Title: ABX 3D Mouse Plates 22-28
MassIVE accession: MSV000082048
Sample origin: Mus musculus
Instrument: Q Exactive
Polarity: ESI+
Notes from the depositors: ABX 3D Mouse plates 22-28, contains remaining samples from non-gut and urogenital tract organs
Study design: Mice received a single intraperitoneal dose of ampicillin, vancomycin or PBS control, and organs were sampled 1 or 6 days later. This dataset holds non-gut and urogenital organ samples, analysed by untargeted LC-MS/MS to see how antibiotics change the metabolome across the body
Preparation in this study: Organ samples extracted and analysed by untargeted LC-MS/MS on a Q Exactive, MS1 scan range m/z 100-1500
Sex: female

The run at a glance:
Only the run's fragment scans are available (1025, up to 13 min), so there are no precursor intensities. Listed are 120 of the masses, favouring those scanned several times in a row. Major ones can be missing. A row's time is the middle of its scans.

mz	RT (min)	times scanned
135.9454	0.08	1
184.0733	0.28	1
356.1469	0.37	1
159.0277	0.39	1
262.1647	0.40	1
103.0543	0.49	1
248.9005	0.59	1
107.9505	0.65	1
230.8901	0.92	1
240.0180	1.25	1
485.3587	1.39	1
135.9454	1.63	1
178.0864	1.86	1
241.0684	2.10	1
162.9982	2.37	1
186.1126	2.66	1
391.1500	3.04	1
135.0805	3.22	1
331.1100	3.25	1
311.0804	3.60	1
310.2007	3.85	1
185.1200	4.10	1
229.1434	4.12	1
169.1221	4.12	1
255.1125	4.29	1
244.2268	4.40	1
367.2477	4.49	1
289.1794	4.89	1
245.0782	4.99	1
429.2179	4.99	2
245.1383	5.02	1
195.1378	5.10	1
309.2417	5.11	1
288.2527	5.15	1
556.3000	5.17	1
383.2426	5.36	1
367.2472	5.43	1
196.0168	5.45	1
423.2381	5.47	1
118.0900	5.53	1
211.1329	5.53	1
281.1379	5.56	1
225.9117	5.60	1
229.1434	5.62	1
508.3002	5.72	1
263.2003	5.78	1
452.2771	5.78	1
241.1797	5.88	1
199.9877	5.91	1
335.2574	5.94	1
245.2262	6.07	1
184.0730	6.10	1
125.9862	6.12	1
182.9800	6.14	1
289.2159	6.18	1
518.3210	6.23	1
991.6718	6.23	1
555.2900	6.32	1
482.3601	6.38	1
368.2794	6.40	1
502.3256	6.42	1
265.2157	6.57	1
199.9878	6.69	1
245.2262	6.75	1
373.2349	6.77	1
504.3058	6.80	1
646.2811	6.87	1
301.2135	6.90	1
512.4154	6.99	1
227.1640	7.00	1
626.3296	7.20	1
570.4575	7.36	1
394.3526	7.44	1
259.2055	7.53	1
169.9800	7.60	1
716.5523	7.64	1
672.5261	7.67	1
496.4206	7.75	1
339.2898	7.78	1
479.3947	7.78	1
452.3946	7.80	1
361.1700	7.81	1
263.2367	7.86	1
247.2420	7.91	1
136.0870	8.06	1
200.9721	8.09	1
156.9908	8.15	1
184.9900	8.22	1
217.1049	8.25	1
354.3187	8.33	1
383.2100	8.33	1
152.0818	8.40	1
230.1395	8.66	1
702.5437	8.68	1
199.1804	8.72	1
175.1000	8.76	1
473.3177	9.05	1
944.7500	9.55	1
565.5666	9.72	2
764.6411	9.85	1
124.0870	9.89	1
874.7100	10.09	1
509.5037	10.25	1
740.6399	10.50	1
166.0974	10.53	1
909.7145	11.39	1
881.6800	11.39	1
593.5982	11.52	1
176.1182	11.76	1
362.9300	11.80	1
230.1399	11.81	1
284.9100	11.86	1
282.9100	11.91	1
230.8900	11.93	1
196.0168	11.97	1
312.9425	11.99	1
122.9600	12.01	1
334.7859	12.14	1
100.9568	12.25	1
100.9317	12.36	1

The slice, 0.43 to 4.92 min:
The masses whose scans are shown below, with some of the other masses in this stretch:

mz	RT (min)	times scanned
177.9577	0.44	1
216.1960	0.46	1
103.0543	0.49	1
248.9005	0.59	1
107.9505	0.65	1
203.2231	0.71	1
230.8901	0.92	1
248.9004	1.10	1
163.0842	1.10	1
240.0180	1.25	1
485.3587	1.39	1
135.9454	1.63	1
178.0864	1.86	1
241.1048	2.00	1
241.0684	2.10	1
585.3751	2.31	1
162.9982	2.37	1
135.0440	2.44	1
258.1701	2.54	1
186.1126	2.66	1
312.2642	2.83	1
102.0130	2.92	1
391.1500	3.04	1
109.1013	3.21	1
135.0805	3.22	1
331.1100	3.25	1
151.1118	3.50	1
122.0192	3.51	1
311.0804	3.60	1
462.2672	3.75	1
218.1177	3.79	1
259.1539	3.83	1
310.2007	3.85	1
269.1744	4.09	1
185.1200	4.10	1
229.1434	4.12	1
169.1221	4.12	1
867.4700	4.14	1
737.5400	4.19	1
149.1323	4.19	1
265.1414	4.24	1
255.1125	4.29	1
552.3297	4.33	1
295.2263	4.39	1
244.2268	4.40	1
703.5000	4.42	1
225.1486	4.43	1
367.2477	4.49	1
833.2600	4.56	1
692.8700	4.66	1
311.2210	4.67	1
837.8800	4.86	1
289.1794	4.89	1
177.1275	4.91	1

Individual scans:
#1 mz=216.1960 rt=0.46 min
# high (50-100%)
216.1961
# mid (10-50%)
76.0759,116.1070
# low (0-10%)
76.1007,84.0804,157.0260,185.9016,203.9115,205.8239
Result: C12H26NO2+; most likely C12H25NO2 as [M+H]+. No structure assigned. Estimated probability 0.97.
Assigned peaks: m/z 76.0759 C3H10NO+ | m/z 84.0804 C5H10N+ | m/z 116.1070 C6H14NO+ | m/z 216.1961 precursor

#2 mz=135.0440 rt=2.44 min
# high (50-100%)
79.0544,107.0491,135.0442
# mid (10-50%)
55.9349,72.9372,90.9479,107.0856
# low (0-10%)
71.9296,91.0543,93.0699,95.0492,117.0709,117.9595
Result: Ion formula C8H7O2+; adduct and structure open. Estimated probability 1.00.
Ranked candidates for C8H8O3 [M+H-H2O]+: Mandelic acid, O=C(O)C(O)c1ccccc1 0.36 | something else 0.64
Assigned peaks: m/z 79.0544 C6H7+ loss of C2O2 | m/z 91.0543 C7H7+ loss of CO2 | m/z 107.0491 C7H7O+ loss of CO | m/z 135.0442 precursor

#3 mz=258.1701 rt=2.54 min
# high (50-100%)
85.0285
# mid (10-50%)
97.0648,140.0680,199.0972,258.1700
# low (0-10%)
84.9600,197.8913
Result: Ion formula C13H24NO4+; adduct and structure open. Estimated probability 1.00.
Assigned peaks: m/z 85.0285 C4H5O2+ | m/z 97.0648 C6H9O+ | m/z 199.0972 C10H15O4+ loss of C3H9N | m/z 258.1700 precursor

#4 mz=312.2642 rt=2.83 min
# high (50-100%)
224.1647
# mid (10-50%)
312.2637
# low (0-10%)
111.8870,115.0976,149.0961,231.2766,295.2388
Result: Best ion formula, uncertain: C17H34N3O2+. Estimated probability 0.84.
Assigned peaks: m/z 149.0961 C10H13O+ | m/z 224.1647 C13H22NO2+ loss of C4H12N2 | m/z 295.2388 C17H31N2O2+ loss of NH3 | m/z 312.2637 precursor

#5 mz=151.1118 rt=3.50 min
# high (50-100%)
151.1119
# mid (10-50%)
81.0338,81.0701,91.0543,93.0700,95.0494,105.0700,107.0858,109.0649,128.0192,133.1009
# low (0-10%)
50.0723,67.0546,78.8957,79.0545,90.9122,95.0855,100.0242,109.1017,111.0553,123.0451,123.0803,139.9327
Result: Ion formula C10H15O+; adduct and structure open. Estimated probability 1.00.
Ranked candidates for C10H16O2 [M+H-H2O]+: (5-pentylfuran-2-yl)methanol, CCCCCc1ccc(CO)o1 0.05 | Jasmine lactone, CCC=CCC1CCCC(=O)O1 0.05 | 4,5-Epoxy-(E)-2-decenal, CCCCCC1OC1C=CC=O 0.03 | something else 0.87
Assigned peaks: m/z 67.0546 C5H7+ loss of C5H8O | m/z 79.0545 C6H7+ loss of C4H8O | m/z 81.0338 C5H5O+ loss of C5H10 | m/z 81.0701 C6H9+ loss of C4H6O | m/z 91.0543 C7H7+ loss of C3H8O | m/z 93.0700 C7H9+ loss of C3H6O | m/z 95.0494 C6H7O+ loss of C4H8 | m/z 95.0855 C7H11+ loss of C3H4O | m/z 105.0700 C8H9+ loss of C2H6O | m/z 107.0858 C8H11+ loss of C2H4O | m/z 109.0649 C7H9O+ loss of C3H6 | m/z 109.1017 C8H13+ loss of C2H2O | m/z 123.0803 C8H11O+ loss of C2H4 | m/z 133.1009 C10H13+ loss of H2O | m/z 151.1119 precursor

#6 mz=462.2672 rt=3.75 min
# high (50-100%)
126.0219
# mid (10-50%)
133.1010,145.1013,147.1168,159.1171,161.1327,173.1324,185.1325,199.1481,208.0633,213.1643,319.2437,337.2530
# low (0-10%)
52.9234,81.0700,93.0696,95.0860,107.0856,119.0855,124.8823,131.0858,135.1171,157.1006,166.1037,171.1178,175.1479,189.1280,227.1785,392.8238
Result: Best ion formula, uncertain: C26H40NO4S+. Estimated probability 0.64.
Assigned peaks: m/z 81.0700 C6H9+ | m/z 93.0696 C7H9+ | m/z 95.0860 C7H11+ | m/z 107.0856 C8H11+ | m/z 119.0855 C9H11+ | m/z 126.0219 C2H8NO3S+ | m/z 131.0858 C10H11+ | m/z 133.1010 C10H13+ | m/z 135.1171 C10H15+ | m/z 145.1013 C11H13+ | m/z 147.1168 C11H15+ | m/z 157.1006 C12H13+ | m/z 159.1171 C12H15+ | m/z 161.1327 C12H17+ | m/z 171.1178 C13H15+ | m/z 173.1324 C13H17+ | m/z 175.1479 C13H19+ | m/z 185.1325 C14H17+ | m/z 189.1280 C13H17O+ | m/z 199.1481 C15H19+ | m/z 208.0633 C7H14NO4S+ | m/z 213.1643 C16H21+ | m/z 227.1785 C17H23+ | m/z 319.2437 C24H31+ | m/z 337.2530 C24H33O+

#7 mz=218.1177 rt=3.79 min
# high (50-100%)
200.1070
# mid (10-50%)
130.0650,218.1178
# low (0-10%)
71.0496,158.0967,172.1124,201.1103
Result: C13H16NO2+; most likely C13H15NO2 as [M+H]+. No structure assigned. Estimated probability 0.98.
Ranked candidates for C13H15NO2 [M+H]+: 4-(1H-indol-3-yl)-3-methylbutanoic acid, CC(CC(=O)O)Cc1c[nH]c2ccccc12 0.15 | 1-hydroxy-1-(1H-indol-3-yl)-3-methylbutan-2-one, CC(C)C(=O)C(O)c1c[nH]c2ccccc12 0.11 | something else 0.74
Assigned peaks: m/z 71.0496 C4H7O+ | m/z 130.0650 C9H8N+ loss of C4H8O2 | m/z 158.0967 C11H12N+ loss of C2H4O2 | m/z 200.1070 C13H14NO+ loss of H2O | m/z 218.1178 precursor

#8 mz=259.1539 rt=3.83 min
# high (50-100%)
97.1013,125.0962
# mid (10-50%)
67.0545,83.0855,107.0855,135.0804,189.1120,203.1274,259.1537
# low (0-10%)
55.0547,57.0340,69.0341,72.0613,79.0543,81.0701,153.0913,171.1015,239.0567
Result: C13H23O5+; most likely C13H22O5 as [M+H]+. No structure assigned. Estimated probability 0.87.
Ranked candidates for C13H22O5 [M+H]+: COC(=O)CCCCCCCC(=O)OCC1CO1 (in silico) 0.05 | 9-[(3-methyloxiran-2-yl)methoxy]-9-oxononanoic acid, CC1OC1COC(=O)CCCCCCCC(=O)O 0.04 | 10-(oxiran-2-ylmethoxy)-10-oxodecanoic acid, O=C(O)CCCCCCCCC(=O)OCC1CO1 0.03 | something else 0.88
Assigned peaks: m/z 55.0547 C4H7+ | m/z 57.0340 C3H5O+ | m/z 67.0545 C5H7+ | m/z 69.0341 C4H5O+ | m/z 79.0543 C6H7+ | m/z 81.0701 C6H9+ | m/z 83.0855 C6H11+ | m/z 97.1013 C7H13+ | m/z 107.0855 C8H11+ | m/z 125.0962 C8H13O+ | m/z 135.0804 C9H11O+ | m/z 153.0913 C9H13O2+ | m/z 171.1015 C9H15O3+ loss of C4H8O2 | m/z 189.1120 C9H17O4+ loss of C4H6O | m/z 203.1274 C10H19O4+ loss of C3H4O | m/z 259.1537 precursor

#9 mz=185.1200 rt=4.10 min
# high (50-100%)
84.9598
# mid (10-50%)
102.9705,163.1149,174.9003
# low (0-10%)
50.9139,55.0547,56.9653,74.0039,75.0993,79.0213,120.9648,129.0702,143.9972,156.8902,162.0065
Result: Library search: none. No formula scored well. Small ions: 129.0702 C10H9+.

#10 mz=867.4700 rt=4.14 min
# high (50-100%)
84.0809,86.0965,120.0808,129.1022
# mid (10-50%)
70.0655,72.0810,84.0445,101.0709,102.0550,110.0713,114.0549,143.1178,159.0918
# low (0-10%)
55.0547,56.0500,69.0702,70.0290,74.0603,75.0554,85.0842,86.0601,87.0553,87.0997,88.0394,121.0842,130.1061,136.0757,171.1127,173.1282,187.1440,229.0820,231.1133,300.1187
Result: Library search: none. No formula scored well. Small ions: 159.0918 C10H11N2+, 143.1178 C7H15N2O+, 129.1022 C6H13N2O+, 120.0808 C8H10N+, 114.0549 C5H8NO2+, 110.0713 C5H8N3+, 102.0550 C4H8NO2+, 101.0709 C4H9N2O+, 88.0394 C3H6NO2+, 87.0553 C3H7N2O+, 86.0965 C5H12N+, 86.0601 C4H8NO+, 84.0809 C5H10N+, 84.0445 C4H6NO+, 74.0603 C3H8NO+, 72.0810 C4H10N+, 70.0655 C4H8N+, 69.0702 C5H9+, 56.0500 C3H6N+. Commonly read as 120.0808 (phenylalanine immonium), 110.0713 (histidine immonium), 86.0965 (leucine or isoleucine immonium), though other structures fit.

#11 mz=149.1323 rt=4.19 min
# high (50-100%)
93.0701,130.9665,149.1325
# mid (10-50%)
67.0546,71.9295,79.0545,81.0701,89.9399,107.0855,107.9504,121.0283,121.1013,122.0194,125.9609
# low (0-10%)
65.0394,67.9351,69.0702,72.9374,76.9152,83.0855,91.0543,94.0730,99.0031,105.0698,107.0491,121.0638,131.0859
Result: Ion formula C11H17+; adduct and structure open. Estimated probability 1.00.
Assigned peaks: m/z 65.0394 C5H5+ loss of C6H12 | m/z 67.0546 C5H7+ loss of C6H10 | m/z 69.0702 C5H9+ loss of C6H8 | m/z 79.0545 C6H7+ loss of C5H10 | m/z 81.0701 C6H9+ loss of C5H8 | m/z 83.0855 C6H11+ loss of C5H6 | m/z 91.0543 C7H7+ loss of C4H10 | m/z 93.0701 C7H9+ loss of C4H8 | m/z 105.0698 C8H9+ loss of C3H8 | m/z 107.0855 C8H11+ loss of C3H6 | m/z 121.1013 C9H13+ loss of C2H4 | m/z 149.1325 precursor

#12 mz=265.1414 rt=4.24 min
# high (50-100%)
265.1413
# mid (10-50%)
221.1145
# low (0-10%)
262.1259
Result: Best ion formula, uncertain: C13H22NaO4+. This scan alone may not settle the call. Estimated probability 0.76.
Assigned peaks: m/z 221.1145 C11H18NaO3+ loss of C2H4O | m/z 265.1413 precursor

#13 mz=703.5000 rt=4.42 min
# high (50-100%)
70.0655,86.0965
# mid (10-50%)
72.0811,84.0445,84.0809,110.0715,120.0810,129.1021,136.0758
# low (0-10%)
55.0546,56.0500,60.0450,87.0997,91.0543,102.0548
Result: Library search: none. Candidate ion formulas, none certain: C39H67N4O7+, score 0.09. Small ions: 136.0758 C8H10NO+, 129.1021 C6H13N2O+, 120.0810 C8H10N+, 86.0965 C5H12N+, 84.0809 C5H10N+, 84.0445 C4H6NO+, 72.0811 C4H10N+, 70.0655 C4H8N+. Commonly read as 136.0758 (tyrosine immonium), 86.0965 (leucine or isoleucine immonium), 84.0809 (lysine or pipecolate immonium), though other structures fit.

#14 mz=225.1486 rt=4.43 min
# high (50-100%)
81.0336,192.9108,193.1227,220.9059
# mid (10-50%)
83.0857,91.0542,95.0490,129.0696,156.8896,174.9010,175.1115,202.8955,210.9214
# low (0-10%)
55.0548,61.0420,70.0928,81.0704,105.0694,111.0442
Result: C13H21O3+; most likely C13H20O3 as [M+H]+. No structure assigned. Much of the strong signal is not assigned to this ion.

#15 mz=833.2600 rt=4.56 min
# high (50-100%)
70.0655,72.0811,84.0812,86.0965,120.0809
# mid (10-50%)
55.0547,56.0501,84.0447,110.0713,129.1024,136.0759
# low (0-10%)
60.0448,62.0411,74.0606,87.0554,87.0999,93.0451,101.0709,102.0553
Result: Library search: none. No formula scored well. Small ions: 136.0759 C8H10NO+, 129.1024 C6H13N2O+, 120.0809 C8H10N+, 110.0713 C5H8N3+, 102.0553 C4H8NO2+, 101.0709 C4H9N2O+, 87.0554 C3H7N2O+, 86.0965 C5H12N+, 84.0812 C5H10N+, 84.0447 C4H6NO+, 74.0606 C3H8NO+, 72.0811 C4H10N+, 70.0655 C4H8N+, 60.0448 C2H6NO+, 56.0501 C3H6N+, 55.0547 C4H7+. Commonly read as 136.0759 (tyrosine immonium), 120.0809 (phenylalanine immonium), 110.0713 (histidine immonium), though other structures fit.

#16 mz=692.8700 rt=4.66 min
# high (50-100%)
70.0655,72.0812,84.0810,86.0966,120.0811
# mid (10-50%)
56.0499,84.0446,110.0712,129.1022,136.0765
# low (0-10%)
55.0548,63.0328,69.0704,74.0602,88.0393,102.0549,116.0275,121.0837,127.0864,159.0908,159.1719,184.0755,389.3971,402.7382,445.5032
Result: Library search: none. No formula scored well. Small ions: 136.0765 C8H10NO+, 129.1022 C6H13N2O+, 120.0811 C8H10N+, 110.0712 C5H8N3+, 102.0549 C4H8NO2+, 88.0393 C3H6NO2+, 86.0966 C5H12N+, 84.0810 C5H10N+, 84.0446 C4H6NO+, 74.0602 C3H8NO+, 72.0812 C4H10N+, 70.0655 C4H8N+, 69.0704 C5H9+, 56.0499 C3H6N+, 55.0548 C4H7+. Commonly read as 136.0765 (tyrosine immonium), 120.0811 (phenylalanine immonium), 84.0810 (lysine or pipecolate immonium), though other structures fit.

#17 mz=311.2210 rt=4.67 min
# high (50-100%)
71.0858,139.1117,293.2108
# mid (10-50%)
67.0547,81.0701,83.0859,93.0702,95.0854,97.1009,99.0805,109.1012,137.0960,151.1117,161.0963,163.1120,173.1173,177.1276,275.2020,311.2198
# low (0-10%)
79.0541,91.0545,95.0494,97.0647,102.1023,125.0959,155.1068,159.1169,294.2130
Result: Ion formula C18H31O4+; adduct and structure open. Estimated probability 1.00.
Assigned peaks: m/z 67.0547 C5H7+ | m/z 71.0858 C5H11+ | m/z 79.0541 C6H7+ | m/z 81.0701 C6H9+ | m/z 83.0859 C6H11+ | m/z 91.0545 C7H7+ | m/z 93.0702 C7H9+ | m/z 95.0494 C6H7O+ | m/z 95.0854 C7H11+ | m/z 97.0647 C6H9O+ | m/z 97.1009 C7H13+ | m/z 99.0805 C6H11O+ | m/z 109.1012 C8H13+ | m/z 125.0959 C8H13O+ | m/z 137.0960 C9H13O+ | m/z 139.1117 C9H15O+ | m/z 151.1117 C10H15O+ | m/z 155.1068 C9H15O2+ | m/z 159.1169 C12H15+ | m/z 161.0963 C11H13O+ | m/z 163.1120 C11H15O+ | m/z 173.1173 C9H17O3+ | m/z 177.1276 C12H17O+ | m/z 275.2020 C18H27O2+ loss of 2 H2O | m/z 293.2108 C18H29O3+ loss of H2O | m/z 311.2198 precursor

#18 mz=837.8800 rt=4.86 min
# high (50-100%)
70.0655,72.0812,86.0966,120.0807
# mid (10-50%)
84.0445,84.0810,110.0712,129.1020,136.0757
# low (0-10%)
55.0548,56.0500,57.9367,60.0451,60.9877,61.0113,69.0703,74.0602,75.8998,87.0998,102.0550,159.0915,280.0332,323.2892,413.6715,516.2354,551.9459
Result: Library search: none. No formula scored well. Small ions: 159.0915 C10H11N2+, 136.0757 C8H10NO+, 120.0807 C8H10N+, 110.0712 C5H8N3+, 102.0550 C4H8NO2+, 86.0966 C5H12N+, 84.0810 C5H10N+, 84.0445 C4H6NO+, 74.0602 C3H8NO+, 72.0812 C4H10N+, 70.0655 C4H8N+, 69.0703 C5H9+, 60.0451 C2H6NO+, 56.0500 C3H6N+, 55.0548 C4H7+. Commonly read as 136.0757 (tyrosine immonium), 120.0807 (phenylalanine immonium), 110.0712 (histidine immonium), though other structures fit.

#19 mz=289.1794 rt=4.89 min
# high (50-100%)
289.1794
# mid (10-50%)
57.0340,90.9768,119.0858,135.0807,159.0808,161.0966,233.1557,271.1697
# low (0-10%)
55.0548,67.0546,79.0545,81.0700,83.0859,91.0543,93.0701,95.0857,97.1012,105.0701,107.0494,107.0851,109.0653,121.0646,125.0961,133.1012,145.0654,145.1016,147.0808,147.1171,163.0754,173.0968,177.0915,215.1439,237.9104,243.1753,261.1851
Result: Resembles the [M+H-H2O]+ spectrum of FA 18:4;O (m/z 275.2006); the precursor differs by +O -H2. That gives C18H25O3+. The scaffold is a hypothesis.
Assigned peaks: m/z 55.0548 C4H7+ | m/z 57.0340 C3H5O+ | m/z 67.0546 C5H7+ | m/z 79.0545 C6H7+ | m/z 81.0700 C6H9+ | m/z 83.0859 C6H11+ | m/z 91.0543 C7H7+ | m/z 93.0701 C7H9+ | m/z 95.0857 C7H11+ | m/z 97.1012 C7H13+ | m/z 105.0701 C8H9+ | m/z 107.0494 C7H7O+ | m/z 107.0851 C8H11+ | m/z 109.0653 C7H9O+ | m/z 119.0858 C9H11+ | m/z 121.0646 C8H9O+ | m/z 125.0961 C8H13O+ | m/z 133.1012 C10H13+ | m/z 135.0807 C9H11O+ | m/z 145.0654 C10H9O+ | m/z 145.1016 C11H13+ | m/z 147.0808 C10H11O+ | m/z 147.1171 C11H15+ | m/z 159.0808 C11H11O+ | m/z 161.0966 C11H13O+ | m/z 163.0754 C10H11O2+ | m/z 173.0968 C12H13O+ | m/z 177.0915 C11H13O2+ | m/z 243.1753 C17H23O+ loss of CH2O2 | m/z 271.1697 C18H23O2+ loss of H2O | m/z 289.1794 precursor

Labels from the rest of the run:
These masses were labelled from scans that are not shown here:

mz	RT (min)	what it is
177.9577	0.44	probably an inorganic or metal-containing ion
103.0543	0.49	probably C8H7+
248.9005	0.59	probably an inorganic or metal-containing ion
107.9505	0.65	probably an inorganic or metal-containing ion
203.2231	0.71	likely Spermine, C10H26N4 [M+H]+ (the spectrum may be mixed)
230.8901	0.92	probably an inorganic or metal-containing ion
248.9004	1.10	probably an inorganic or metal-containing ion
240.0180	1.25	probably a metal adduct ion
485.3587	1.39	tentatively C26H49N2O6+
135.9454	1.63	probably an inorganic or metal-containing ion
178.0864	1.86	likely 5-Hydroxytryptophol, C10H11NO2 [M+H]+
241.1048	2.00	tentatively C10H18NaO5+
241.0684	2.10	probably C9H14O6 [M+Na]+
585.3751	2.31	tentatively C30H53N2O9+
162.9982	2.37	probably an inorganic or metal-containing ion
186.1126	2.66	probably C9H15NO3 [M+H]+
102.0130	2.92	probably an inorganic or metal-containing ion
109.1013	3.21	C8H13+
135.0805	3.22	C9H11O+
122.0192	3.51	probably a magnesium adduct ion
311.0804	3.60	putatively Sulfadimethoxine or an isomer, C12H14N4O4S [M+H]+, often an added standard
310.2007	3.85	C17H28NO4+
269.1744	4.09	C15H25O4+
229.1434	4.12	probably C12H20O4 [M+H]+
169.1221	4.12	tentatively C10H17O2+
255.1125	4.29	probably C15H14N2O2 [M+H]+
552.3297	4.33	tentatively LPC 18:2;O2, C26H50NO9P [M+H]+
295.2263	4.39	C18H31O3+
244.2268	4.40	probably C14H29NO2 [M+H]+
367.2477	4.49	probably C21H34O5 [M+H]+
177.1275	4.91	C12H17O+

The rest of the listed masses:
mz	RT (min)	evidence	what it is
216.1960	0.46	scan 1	probably C12H25NO2 [M+H]+
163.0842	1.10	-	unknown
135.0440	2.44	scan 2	C8H7O2+
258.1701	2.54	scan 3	C13H24NO4+
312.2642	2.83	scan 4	tentatively C17H34N3O2+
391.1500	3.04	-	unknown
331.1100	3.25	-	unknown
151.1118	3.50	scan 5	C10H15O+
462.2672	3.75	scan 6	tentatively C26H40NO4S+
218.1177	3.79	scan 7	probably C13H15NO2 [M+H]+
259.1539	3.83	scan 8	probably C13H22O5 [M+H]+
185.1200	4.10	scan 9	unknown
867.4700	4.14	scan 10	unknown
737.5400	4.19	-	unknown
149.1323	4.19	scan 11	C11H17+
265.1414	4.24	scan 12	tentatively C13H22NaO4+
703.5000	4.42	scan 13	unknown
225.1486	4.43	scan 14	probably C13H20O3 [M+H]+ (the spectrum may be mixed)
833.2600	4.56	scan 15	unknown
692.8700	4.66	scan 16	unknown
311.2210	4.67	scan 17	C18H31O4+
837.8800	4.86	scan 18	unknown
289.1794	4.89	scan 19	C18H25O3+